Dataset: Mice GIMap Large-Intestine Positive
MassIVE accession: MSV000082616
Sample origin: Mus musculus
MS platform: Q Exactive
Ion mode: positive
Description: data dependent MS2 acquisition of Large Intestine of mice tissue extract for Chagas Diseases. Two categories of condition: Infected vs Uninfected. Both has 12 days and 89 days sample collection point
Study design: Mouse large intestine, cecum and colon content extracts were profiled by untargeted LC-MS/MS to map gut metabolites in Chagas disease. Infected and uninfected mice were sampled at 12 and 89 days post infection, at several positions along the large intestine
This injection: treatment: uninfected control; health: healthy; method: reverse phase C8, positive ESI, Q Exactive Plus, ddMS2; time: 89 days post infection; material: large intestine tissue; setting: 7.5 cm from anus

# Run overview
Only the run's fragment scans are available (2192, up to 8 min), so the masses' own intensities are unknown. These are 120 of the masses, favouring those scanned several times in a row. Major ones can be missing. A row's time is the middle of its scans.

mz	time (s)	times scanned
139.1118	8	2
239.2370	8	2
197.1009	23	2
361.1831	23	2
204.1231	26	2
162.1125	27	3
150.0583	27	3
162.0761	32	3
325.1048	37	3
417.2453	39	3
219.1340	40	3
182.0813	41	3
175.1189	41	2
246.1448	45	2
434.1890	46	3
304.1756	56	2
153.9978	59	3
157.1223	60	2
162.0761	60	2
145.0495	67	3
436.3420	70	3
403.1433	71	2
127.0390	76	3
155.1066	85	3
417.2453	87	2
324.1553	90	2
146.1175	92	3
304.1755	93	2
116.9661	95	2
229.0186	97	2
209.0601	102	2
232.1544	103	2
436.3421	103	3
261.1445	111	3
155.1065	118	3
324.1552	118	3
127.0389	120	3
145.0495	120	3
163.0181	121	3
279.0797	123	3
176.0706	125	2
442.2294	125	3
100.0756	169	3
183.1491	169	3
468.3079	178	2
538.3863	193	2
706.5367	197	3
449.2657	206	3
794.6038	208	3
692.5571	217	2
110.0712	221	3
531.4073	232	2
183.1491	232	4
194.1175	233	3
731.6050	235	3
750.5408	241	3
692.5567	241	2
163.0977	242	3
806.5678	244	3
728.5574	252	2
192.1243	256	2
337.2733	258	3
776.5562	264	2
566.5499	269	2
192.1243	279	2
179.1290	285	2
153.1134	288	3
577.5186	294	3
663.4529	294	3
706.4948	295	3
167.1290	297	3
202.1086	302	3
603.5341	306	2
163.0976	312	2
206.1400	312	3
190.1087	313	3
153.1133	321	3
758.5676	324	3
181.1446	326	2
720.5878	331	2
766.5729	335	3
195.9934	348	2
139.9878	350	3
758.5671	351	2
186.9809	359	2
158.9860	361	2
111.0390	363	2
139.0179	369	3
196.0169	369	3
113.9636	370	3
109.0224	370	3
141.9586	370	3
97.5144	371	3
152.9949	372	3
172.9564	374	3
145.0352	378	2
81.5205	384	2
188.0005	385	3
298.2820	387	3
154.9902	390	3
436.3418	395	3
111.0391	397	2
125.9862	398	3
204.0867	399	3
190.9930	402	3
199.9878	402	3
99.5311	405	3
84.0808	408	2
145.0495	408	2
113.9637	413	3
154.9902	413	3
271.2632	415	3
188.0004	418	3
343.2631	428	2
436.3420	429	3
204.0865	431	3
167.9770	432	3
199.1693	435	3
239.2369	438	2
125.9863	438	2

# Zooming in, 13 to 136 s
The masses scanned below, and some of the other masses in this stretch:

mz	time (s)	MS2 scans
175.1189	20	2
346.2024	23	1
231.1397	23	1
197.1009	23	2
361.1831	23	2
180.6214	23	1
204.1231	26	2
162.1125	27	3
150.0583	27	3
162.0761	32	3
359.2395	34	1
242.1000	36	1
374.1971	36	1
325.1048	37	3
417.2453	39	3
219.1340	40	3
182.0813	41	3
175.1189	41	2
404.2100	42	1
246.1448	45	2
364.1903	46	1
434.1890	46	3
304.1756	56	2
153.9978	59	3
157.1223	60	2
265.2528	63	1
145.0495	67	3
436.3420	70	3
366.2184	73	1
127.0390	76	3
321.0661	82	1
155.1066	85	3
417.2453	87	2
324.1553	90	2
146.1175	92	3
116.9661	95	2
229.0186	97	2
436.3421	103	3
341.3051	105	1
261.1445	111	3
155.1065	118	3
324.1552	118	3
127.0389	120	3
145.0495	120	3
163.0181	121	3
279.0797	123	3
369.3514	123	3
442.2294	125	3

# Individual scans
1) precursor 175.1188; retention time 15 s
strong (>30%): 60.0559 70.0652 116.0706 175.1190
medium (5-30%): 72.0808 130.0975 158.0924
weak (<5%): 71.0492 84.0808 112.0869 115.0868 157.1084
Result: Neutral formula C6H14N4O2 ([M+H]+); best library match Arginine, SMILES N=C(N)NCCCC(N)C(=O)O. No standard was run, so an isomer is possible.
Assigned peaks: 70.0652 C4H8N+; 71.0492 C4H7O+; 72.0808 C4H10N+; 112.0869 C5H10N3+; 115.0868 C5H11N2O+; 116.0706 C5H10NO2+; 130.0975 C5H12N3O+; 158.0924 C6H12N3O2+; 175.1190 C6H15N4O2+ precursor

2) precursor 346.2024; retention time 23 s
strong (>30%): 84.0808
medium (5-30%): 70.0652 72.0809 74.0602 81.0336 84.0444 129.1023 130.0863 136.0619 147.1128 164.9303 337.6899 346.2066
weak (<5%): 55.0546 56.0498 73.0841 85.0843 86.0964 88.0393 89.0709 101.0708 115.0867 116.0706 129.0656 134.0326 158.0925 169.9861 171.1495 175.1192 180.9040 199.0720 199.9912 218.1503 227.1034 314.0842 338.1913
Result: By mass alone: 136.0619 C5H6N5+, 130.0863 C6H12NO2+, 129.1023 C6H13N2O+, 84.0808 C5H10N+, 84.0444 C4H6NO+, 81.0336 C5H5O+, 74.0602 C3H8NO+, 72.0809 C4H10N+, 70.0652 C4H8N+. Possible markers: 136.0619 (protonated adenine), 84.0808 (lysine or pipecolate immonium).

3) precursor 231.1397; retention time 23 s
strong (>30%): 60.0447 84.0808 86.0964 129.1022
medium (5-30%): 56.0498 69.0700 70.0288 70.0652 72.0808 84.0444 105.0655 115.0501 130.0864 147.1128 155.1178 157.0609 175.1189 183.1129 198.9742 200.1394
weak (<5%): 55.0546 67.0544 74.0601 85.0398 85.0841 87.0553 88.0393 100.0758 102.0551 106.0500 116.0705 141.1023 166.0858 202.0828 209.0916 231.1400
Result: By mass alone: 155.1178 C8H15N2O+, 69.0700 C5H9+.

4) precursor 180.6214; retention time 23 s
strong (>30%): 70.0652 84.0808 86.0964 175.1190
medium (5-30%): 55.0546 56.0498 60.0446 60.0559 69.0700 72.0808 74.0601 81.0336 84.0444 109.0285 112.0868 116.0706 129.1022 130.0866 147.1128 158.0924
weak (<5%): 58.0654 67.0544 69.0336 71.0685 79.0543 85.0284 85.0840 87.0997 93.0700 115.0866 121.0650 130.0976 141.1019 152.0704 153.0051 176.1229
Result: No annotation.

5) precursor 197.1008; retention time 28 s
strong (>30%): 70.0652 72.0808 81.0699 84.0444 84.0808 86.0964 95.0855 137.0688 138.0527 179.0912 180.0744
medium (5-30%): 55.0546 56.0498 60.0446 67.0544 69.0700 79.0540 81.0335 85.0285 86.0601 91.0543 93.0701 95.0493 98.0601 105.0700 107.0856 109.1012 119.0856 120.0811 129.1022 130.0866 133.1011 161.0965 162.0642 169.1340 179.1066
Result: This mass peaks at the same time as that of scan 1, and the two masses fit one molecule, C6H14N4O2, as [M+H]+ there and [M+Na]+ here. [M+Na]+ of C6H14N4O2, probably Arginine, NC(N)=NCCCC(N)C(=O)O. (p = 0.75).
Assigned peaks: 55.0546 C4H7+; 56.0498 C3H6N+; 60.0446 C2H6NO+; 70.0652 C4H8N+; 72.0808 C4H10N+; 84.0444 C4H6NO+; 84.0808 C5H10N+; 85.0285 C4H5O2+; 86.0601 C4H8NO+; 86.0964 C5H12N+; 98.0601 C5H8NO+; 129.1022 C6H13N2O+; 137.0688 C5H10N2NaO+; 138.0527 C5H9NNaO2+; 179.0912 C6H12N4NaO+; 180.0744 C6H11N3NaO2+
Candidates for C6H14N4O2 [M+Na]+, with the chance of each: Arginine, NC(N)=NCCCC(N)C(=O)O: 0.75; something else: 0.25

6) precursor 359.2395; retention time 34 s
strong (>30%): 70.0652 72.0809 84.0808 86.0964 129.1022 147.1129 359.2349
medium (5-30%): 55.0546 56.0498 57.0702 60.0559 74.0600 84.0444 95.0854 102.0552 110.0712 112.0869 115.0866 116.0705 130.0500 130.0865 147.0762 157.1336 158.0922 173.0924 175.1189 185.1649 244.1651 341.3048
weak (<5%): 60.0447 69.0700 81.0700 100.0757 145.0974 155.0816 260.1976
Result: Tentative formulas, best first: C15H31N6O4+ 0.64. If right, neutral C15H30N6O4, [M+H]+. Assuming C15H31N6O4+: assigned ions: 260.1976 C12H26N3O3+, 244.1651 C11H22N3O3+, 185.1649 C10H21N2O+, 175.1189 C6H15N4O2+, 173.0924 C7H13N2O3+, 158.0922 C6H12N3O2+, 157.1336 C8H17N2O+, 155.0816 C7H11N2O2+, 147.1129 C6H15N2O2+, 147.0762 C5H11N2O3+, 145.0974 C6H13N2O2+, 130.0865 C6H12NO2+, 130.0500 C5H8NO3+, 129.1022 C6H13N2O+, 116.0705 C5H10NO2+, 115.0866 C5H11N2O+, 112.0869 C5H10N3+, 110.0712 C5H8N3+, 102.0552 C4H8NO2+, 100.0757 C5H10NO+, 95.0854 C7H11+, 86.0964 C5H12N+, 84.0808 C5H10N+, 84.0444 C4H6NO+, 81.0700 C6H9+, 74.0600 C3H8NO+, 72.0809 C4H10N+, 70.0652 C4H8N+, 69.0700 C5H9+, 60.0447 C2H6NO+, 57.0702 C4H9+, 56.0498 C3H6N+, 55.0546 C4H7+.

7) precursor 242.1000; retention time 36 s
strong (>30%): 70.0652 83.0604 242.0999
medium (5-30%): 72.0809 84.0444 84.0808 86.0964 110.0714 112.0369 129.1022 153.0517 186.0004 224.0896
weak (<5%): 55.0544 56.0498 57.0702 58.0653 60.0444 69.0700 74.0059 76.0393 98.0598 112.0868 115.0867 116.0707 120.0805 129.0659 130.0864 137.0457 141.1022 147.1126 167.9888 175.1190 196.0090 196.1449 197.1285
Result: Likely formula C9H17NO5 ([M+Na]+, ion C9H17NNaO5+). (p = 0.95).
Assigned peaks: 55.0544 C4H7+; 56.0498 C3H6N+; 58.0653 C3H8N+; 60.0444 C2H6NO+; 69.0700 C5H9+; 70.0652 C4H8N+; 72.0809 C4H10N+; 76.0393 C2H6NO2+; 84.0444 C4H6NO+; 84.0808 C5H10N+; 86.0964 C5H12N+; 98.0598 C5H8NO+; 112.0369 C3H7NNaO2+; 116.0707 C5H10NO2+; 120.0805 C8H10N+; 130.0864 C6H12NO2+; 153.0517 C6H10NaO3+; 224.0896 C9H15NNaO4+; 242.0999 C9H17NNaO5+ precursor
Candidates for C9H17NO5 [M+Na]+, with the chance of each: pantothenic acid, CC(C)(CO)C(O)C(=O)NCCC(=O)O: 0.18; 3-[(2,4-dihydroxy-4-methylpentanoyl)amino]propanoic acid, CC(C)(O)CC(O)C(=O)NCCC(=O)O: 0.03; something else: 0.79

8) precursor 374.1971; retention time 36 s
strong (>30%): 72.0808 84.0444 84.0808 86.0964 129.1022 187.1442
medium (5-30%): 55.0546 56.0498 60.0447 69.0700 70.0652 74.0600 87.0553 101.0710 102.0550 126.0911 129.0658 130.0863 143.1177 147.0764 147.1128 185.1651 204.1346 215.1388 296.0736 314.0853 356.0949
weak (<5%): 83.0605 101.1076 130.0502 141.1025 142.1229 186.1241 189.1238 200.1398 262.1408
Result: By mass alone: 147.1128 C6H15N2O2+, 147.0764 C5H11N2O3+, 143.1177 C7H15N2O+, 130.0863 C6H12NO2+, 129.1022 C6H13N2O+, 129.0658 C5H9N2O2+, 126.0911 C7H12NO+, 102.0550 C4H8NO2+, 101.0710 C4H9N2O+, 87.0553 C3H7N2O+, 86.0964 C5H12N+, 84.0808 C5H10N+, 84.0444 C4H6NO+, 74.0600 C3H8NO+, 72.0808 C4H10N+, 70.0652 C4H8N+, 69.0700 C5H9+, 60.0447 C2H6NO+, 56.0498 C3H6N+, 55.0546 C4H7+. Possible markers: 86.0964 (leucine or isoleucine immonium), 84.0808 (lysine or pipecolate immonium), 84.0444 (glutamate or glutamine fragment).

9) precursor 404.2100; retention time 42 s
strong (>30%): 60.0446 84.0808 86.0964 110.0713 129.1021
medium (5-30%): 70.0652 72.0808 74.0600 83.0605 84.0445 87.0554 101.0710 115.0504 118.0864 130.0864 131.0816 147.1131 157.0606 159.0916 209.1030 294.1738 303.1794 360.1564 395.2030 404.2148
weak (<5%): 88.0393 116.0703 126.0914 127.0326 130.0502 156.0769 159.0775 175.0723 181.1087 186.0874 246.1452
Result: By mass alone: 159.0916 C10H11N2+, 157.0606 C6H9N2O3+, 147.1131 C6H15N2O2+, 131.0816 C5H11N2O2+, 130.0864 C6H12NO2+, 129.1021 C6H13N2O+, 118.0864 C5H12NO2+, 115.0504 C4H7N2O2+, 110.0713 C5H8N3+, 101.0710 C4H9N2O+, 87.0554 C3H7N2O+, 86.0964 C5H12N+, 84.0808 C5H10N+, 84.0445 C4H6NO+, 83.0605 C4H7N2+, 74.0600 C3H8NO+, 72.0808 C4H10N+, 70.0652 C4H8N+, 60.0446 C2H6NO+. Possible markers: 110.0713 (histidine immonium), 86.0964 (leucine or isoleucine immonium), 84.0808 (lysine or pipecolate immonium). Tentative formulas, best first: C22H31ClN3O2+ 0.10.

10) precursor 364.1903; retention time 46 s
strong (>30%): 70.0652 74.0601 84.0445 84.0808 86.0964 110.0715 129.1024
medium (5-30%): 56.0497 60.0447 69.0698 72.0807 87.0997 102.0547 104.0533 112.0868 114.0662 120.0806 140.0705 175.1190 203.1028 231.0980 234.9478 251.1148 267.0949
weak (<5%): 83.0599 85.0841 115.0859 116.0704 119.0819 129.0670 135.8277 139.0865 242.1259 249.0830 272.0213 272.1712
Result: By mass alone: 140.0705 C7H10NO2+, 129.1024 C6H13N2O+, 120.0806 C8H10N+, 114.0662 C4H8N3O+, 112.0868 C5H10N3+, 110.0715 C5H8N3+, 102.0547 C4H8NO2+, 86.0964 C5H12N+, 84.0808 C5H10N+, 84.0445 C4H6NO+, 74.0601 C3H8NO+, 72.0807 C4H10N+, 70.0652 C4H8N+, 69.0698 C5H9+, 60.0447 C2H6NO+, 56.0497 C3H6N+. Possible markers: 110.0715 (histidine immonium), 86.0964 (leucine or isoleucine immonium), 84.0808 (lysine or pipecolate immonium). Tentative formulas, best first: C15H30N3O5S+ 0.24.

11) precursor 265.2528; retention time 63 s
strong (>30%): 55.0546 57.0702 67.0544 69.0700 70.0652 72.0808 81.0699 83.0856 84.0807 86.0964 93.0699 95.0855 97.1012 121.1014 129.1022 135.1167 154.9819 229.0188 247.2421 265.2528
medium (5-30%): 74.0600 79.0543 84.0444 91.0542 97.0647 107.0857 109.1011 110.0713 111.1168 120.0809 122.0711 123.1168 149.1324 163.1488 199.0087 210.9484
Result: Mass differences fit H2O to 247.2421. By mass alone: 163.1488 C12H19+, 149.1324 C11H17+, 135.1167 C10H15+, 123.1168 C9H15+, 121.1014 C9H13+, 111.1168 C8H15+, 109.1011 C8H13+, 107.0857 C8H11+, 97.1012 C7H13+, 97.0647 C6H9O+, 95.0855 C7H11+, 93.0699 C7H9+, 83.0856 C6H11+, 81.0699 C6H9+, 79.0543 C6H7+, 69.0700 C5H9+, 67.0544 C5H7+, 57.0702 C4H9+, 55.0546 C4H7+.

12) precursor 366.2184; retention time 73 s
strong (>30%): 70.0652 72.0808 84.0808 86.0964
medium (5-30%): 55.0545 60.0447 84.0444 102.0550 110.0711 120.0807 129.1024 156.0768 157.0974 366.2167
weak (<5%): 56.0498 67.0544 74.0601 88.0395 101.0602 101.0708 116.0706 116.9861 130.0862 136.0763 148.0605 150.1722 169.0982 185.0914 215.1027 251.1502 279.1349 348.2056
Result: Tentative formulas, best first: C22H28N3O2+ 0.57. If right, neutral C22H27N3O2, [M+H]+. Assuming C22H28N3O2+: fragment formulas: 157.0974 C7H13N2O2+, 156.0768 C6H10N3O2+, 129.1024 C6H13N2O+, 120.0807 C8H10N+, 110.0711 C5H8N3+, 102.0550 C4H8NO2+, 86.0964 C5H12N+, 84.0808 C5H10N+, 84.0444 C4H6NO+, 72.0808 C4H10N+, 70.0652 C4H8N+, 60.0447 C2H6NO+, 55.0545 C4H7+.

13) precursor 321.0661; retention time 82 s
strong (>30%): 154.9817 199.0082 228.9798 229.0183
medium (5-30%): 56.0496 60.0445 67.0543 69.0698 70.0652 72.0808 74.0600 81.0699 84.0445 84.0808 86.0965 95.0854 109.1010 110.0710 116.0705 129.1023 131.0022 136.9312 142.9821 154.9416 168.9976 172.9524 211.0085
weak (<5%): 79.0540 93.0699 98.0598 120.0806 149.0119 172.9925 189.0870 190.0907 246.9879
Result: By mass alone: 116.0705 C5H10NO2+, 110.0710 C5H8N3+, 109.1010 C8H13+, 95.0854 C7H11+, 86.0965 C5H12N+, 84.0808 C5H10N+, 84.0445 C4H6NO+, 81.0699 C6H9+, 74.0600 C3H8NO+, 72.0808 C4H10N+, 70.0652 C4H8N+, 69.0698 C5H9+, 67.0543 C5H7+, 60.0445 C2H6NO+, 56.0496 C3H6N+. Possible markers: 86.0965 (leucine or isoleucine immonium), 84.0808 (lysine or pipecolate immonium), 70.0652 (proline immonium).

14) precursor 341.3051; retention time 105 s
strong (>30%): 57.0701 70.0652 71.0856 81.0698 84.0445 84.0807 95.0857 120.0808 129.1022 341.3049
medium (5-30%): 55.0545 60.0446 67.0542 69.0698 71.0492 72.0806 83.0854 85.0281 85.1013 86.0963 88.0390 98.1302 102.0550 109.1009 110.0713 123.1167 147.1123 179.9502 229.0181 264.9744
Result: By mass alone: 129.1022 C6H13N2O+, 123.1167 C9H15+, 120.0808 C8H10N+, 110.0713 C5H8N3+, 109.1009 C8H13+, 102.0550 C4H8NO2+, 95.0857 C7H11+, 88.0390 C3H6NO2+, 86.0963 C5H12N+, 85.1013 C6H13+, 85.0281 C4H5O2+, 84.0807 C5H10N+, 84.0445 C4H6NO+, 83.0854 C6H11+, 81.0698 C6H9+, 72.0806 C4H10N+, 71.0856 C5H11+, 71.0492 C4H7O+, 70.0652 C4H8N+, 69.0698 C5H9+, 67.0542 C5H7+, 60.0446 C2H6NO+, 57.0701 C4H9+, 55.0545 C4H7+. Possible markers: 120.0808 (phenylalanine immonium), 110.0713 (histidine immonium), 86.0963 (leucine or isoleucine immonium).

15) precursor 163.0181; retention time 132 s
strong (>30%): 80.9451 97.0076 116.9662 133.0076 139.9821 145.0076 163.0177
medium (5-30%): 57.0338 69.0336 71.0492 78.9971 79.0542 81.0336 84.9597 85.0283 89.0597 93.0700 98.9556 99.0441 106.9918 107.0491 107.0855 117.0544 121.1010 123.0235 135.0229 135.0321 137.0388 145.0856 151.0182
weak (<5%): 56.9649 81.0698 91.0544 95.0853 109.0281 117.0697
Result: Mass differences fit H2O to 145.0076, CO to 135.0229, CH2O to 133.0076. By mass alone: 85.0283 C4H5O2+, 71.0492 C4H7O+, 69.0336 C4H5O+, 57.0338 C3H5O+.

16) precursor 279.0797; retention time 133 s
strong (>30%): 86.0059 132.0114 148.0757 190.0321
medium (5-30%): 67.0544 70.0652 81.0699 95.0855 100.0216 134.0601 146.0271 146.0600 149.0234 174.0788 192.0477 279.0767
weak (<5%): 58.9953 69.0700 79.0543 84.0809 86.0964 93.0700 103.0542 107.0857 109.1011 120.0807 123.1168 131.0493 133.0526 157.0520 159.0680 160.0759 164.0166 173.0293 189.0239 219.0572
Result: [M+H]+ of C13H14N2O3S, probably O=C(O)C1CSC(Cc2c[nH]c3ccc(O)cc23)N1. (p = 0.72).
Assigned peaks: 67.0544 C5H7+; 70.0652 C4H8N+; 81.0699 C6H9+; 86.0059 C3H4NS+; 95.0855 C7H11+; 100.0216 C4H6NS+; 120.0807 C8H10N+; 132.0114 C4H6NO2S+; 134.0601 C8H8NO+; 146.0271 C5H8NO2S+; 146.0600 C9H8NO+; 148.0757 C9H10NO+; 149.0234 C8H5O3+; 160.0759 C10H10NO+; 190.0321 C10H8NOS+; 192.0477 C10H10NOS+; 279.0767 C13H15N2O3S+ precursor
Candidates for C13H14N2O3S [M+H]+, with the chance of each: O=C(O)C1CSC(Cc2c[nH]c3ccc(O)cc23)N1: 0.72; something else: 0.28

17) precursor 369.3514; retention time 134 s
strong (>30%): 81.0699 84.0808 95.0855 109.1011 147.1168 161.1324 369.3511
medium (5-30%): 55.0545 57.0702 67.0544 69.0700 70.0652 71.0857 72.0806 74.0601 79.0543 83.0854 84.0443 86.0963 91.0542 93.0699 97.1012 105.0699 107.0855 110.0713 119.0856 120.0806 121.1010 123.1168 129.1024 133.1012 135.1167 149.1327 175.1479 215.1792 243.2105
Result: By mass alone: 161.1324 C12H17+, 149.1327 C11H17+, 147.1168 C11H15+, 135.1167 C10H15+, 133.1012 C10H13+, 129.1024 C6H13N2O+, 123.1168 C9H15+, 121.1010 C9H13+, 120.0806 C8H10N+, 119.0856 C9H11+, 110.0713 C5H8N3+, 109.1011 C8H13+, 107.0855 C8H11+, 105.0699 C8H9+, 97.1012 C7H13+, 95.0855 C7H11+, 93.0699 C7H9+, 91.0542 C7H7+, 86.0963 C5H12N+, 84.0808 C5H10N+, 84.0443 C4H6NO+, 83.0854 C6H11+, 81.0699 C6H9+, 79.0543 C6H7+, 74.0601 C3H8NO+, 72.0806 C4H10N+, 71.0857 C5H11+, 70.0652 C4H8N+, 69.0700 C5H9+, 67.0544 C5H7+, 57.0702 C4H9+, 55.0545 C4H7+. Possible markers: 110.0713 (histidine immonium), 91.0542 (benzyl or tropylium), 84.0808 (lysine or pipecolate immonium).

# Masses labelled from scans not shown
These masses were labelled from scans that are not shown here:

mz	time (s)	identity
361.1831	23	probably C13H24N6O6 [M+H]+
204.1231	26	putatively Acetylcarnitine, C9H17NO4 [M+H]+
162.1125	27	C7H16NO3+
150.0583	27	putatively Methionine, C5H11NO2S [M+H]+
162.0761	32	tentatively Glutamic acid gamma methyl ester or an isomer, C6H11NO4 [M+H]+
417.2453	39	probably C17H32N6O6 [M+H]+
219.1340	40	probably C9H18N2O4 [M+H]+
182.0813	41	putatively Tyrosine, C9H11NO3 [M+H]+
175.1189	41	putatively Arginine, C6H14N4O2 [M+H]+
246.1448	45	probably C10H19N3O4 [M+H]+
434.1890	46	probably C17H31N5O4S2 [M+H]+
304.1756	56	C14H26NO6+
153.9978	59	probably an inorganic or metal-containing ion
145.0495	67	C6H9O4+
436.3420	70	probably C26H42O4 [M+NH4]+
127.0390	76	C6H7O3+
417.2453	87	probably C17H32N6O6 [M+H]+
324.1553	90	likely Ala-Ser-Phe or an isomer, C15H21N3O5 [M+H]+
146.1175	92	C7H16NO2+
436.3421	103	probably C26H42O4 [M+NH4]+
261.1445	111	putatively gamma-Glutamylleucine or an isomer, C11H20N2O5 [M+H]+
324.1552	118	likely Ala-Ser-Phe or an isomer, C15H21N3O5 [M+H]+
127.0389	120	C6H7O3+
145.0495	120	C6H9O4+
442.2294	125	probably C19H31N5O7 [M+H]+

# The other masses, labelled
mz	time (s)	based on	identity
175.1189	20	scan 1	putatively Arginine, C6H14N4O2 [M+H]+
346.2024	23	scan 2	unknown
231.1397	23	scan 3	unknown
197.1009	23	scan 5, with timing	probably [M+Na]+ of the molecule that gives 175.1189 (putatively Arginine)
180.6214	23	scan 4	unknown
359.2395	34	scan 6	unknown
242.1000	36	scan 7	probably C9H17NO5 [M+Na]+
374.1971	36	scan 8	unknown
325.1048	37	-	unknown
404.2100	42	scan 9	unknown
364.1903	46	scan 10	unknown
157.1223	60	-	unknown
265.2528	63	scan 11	unknown
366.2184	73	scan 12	unknown
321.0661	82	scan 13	unknown
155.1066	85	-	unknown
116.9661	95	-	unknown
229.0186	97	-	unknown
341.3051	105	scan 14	unknown
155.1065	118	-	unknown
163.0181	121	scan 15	unknown
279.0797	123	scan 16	likely O=C(O)C1CSC(Cc2c[nH]c3ccc(O)cc23)N1, C13H14N2O3S [M+H]+
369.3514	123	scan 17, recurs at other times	unknown (perhaps background, or a peak's tail)

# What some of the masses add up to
- At 20 s, 2 masses probably come from one molecule, putatively Arginine (C6H14N4O2): 175.1189 [M+H]+ and 197.1009 [M+Na]+.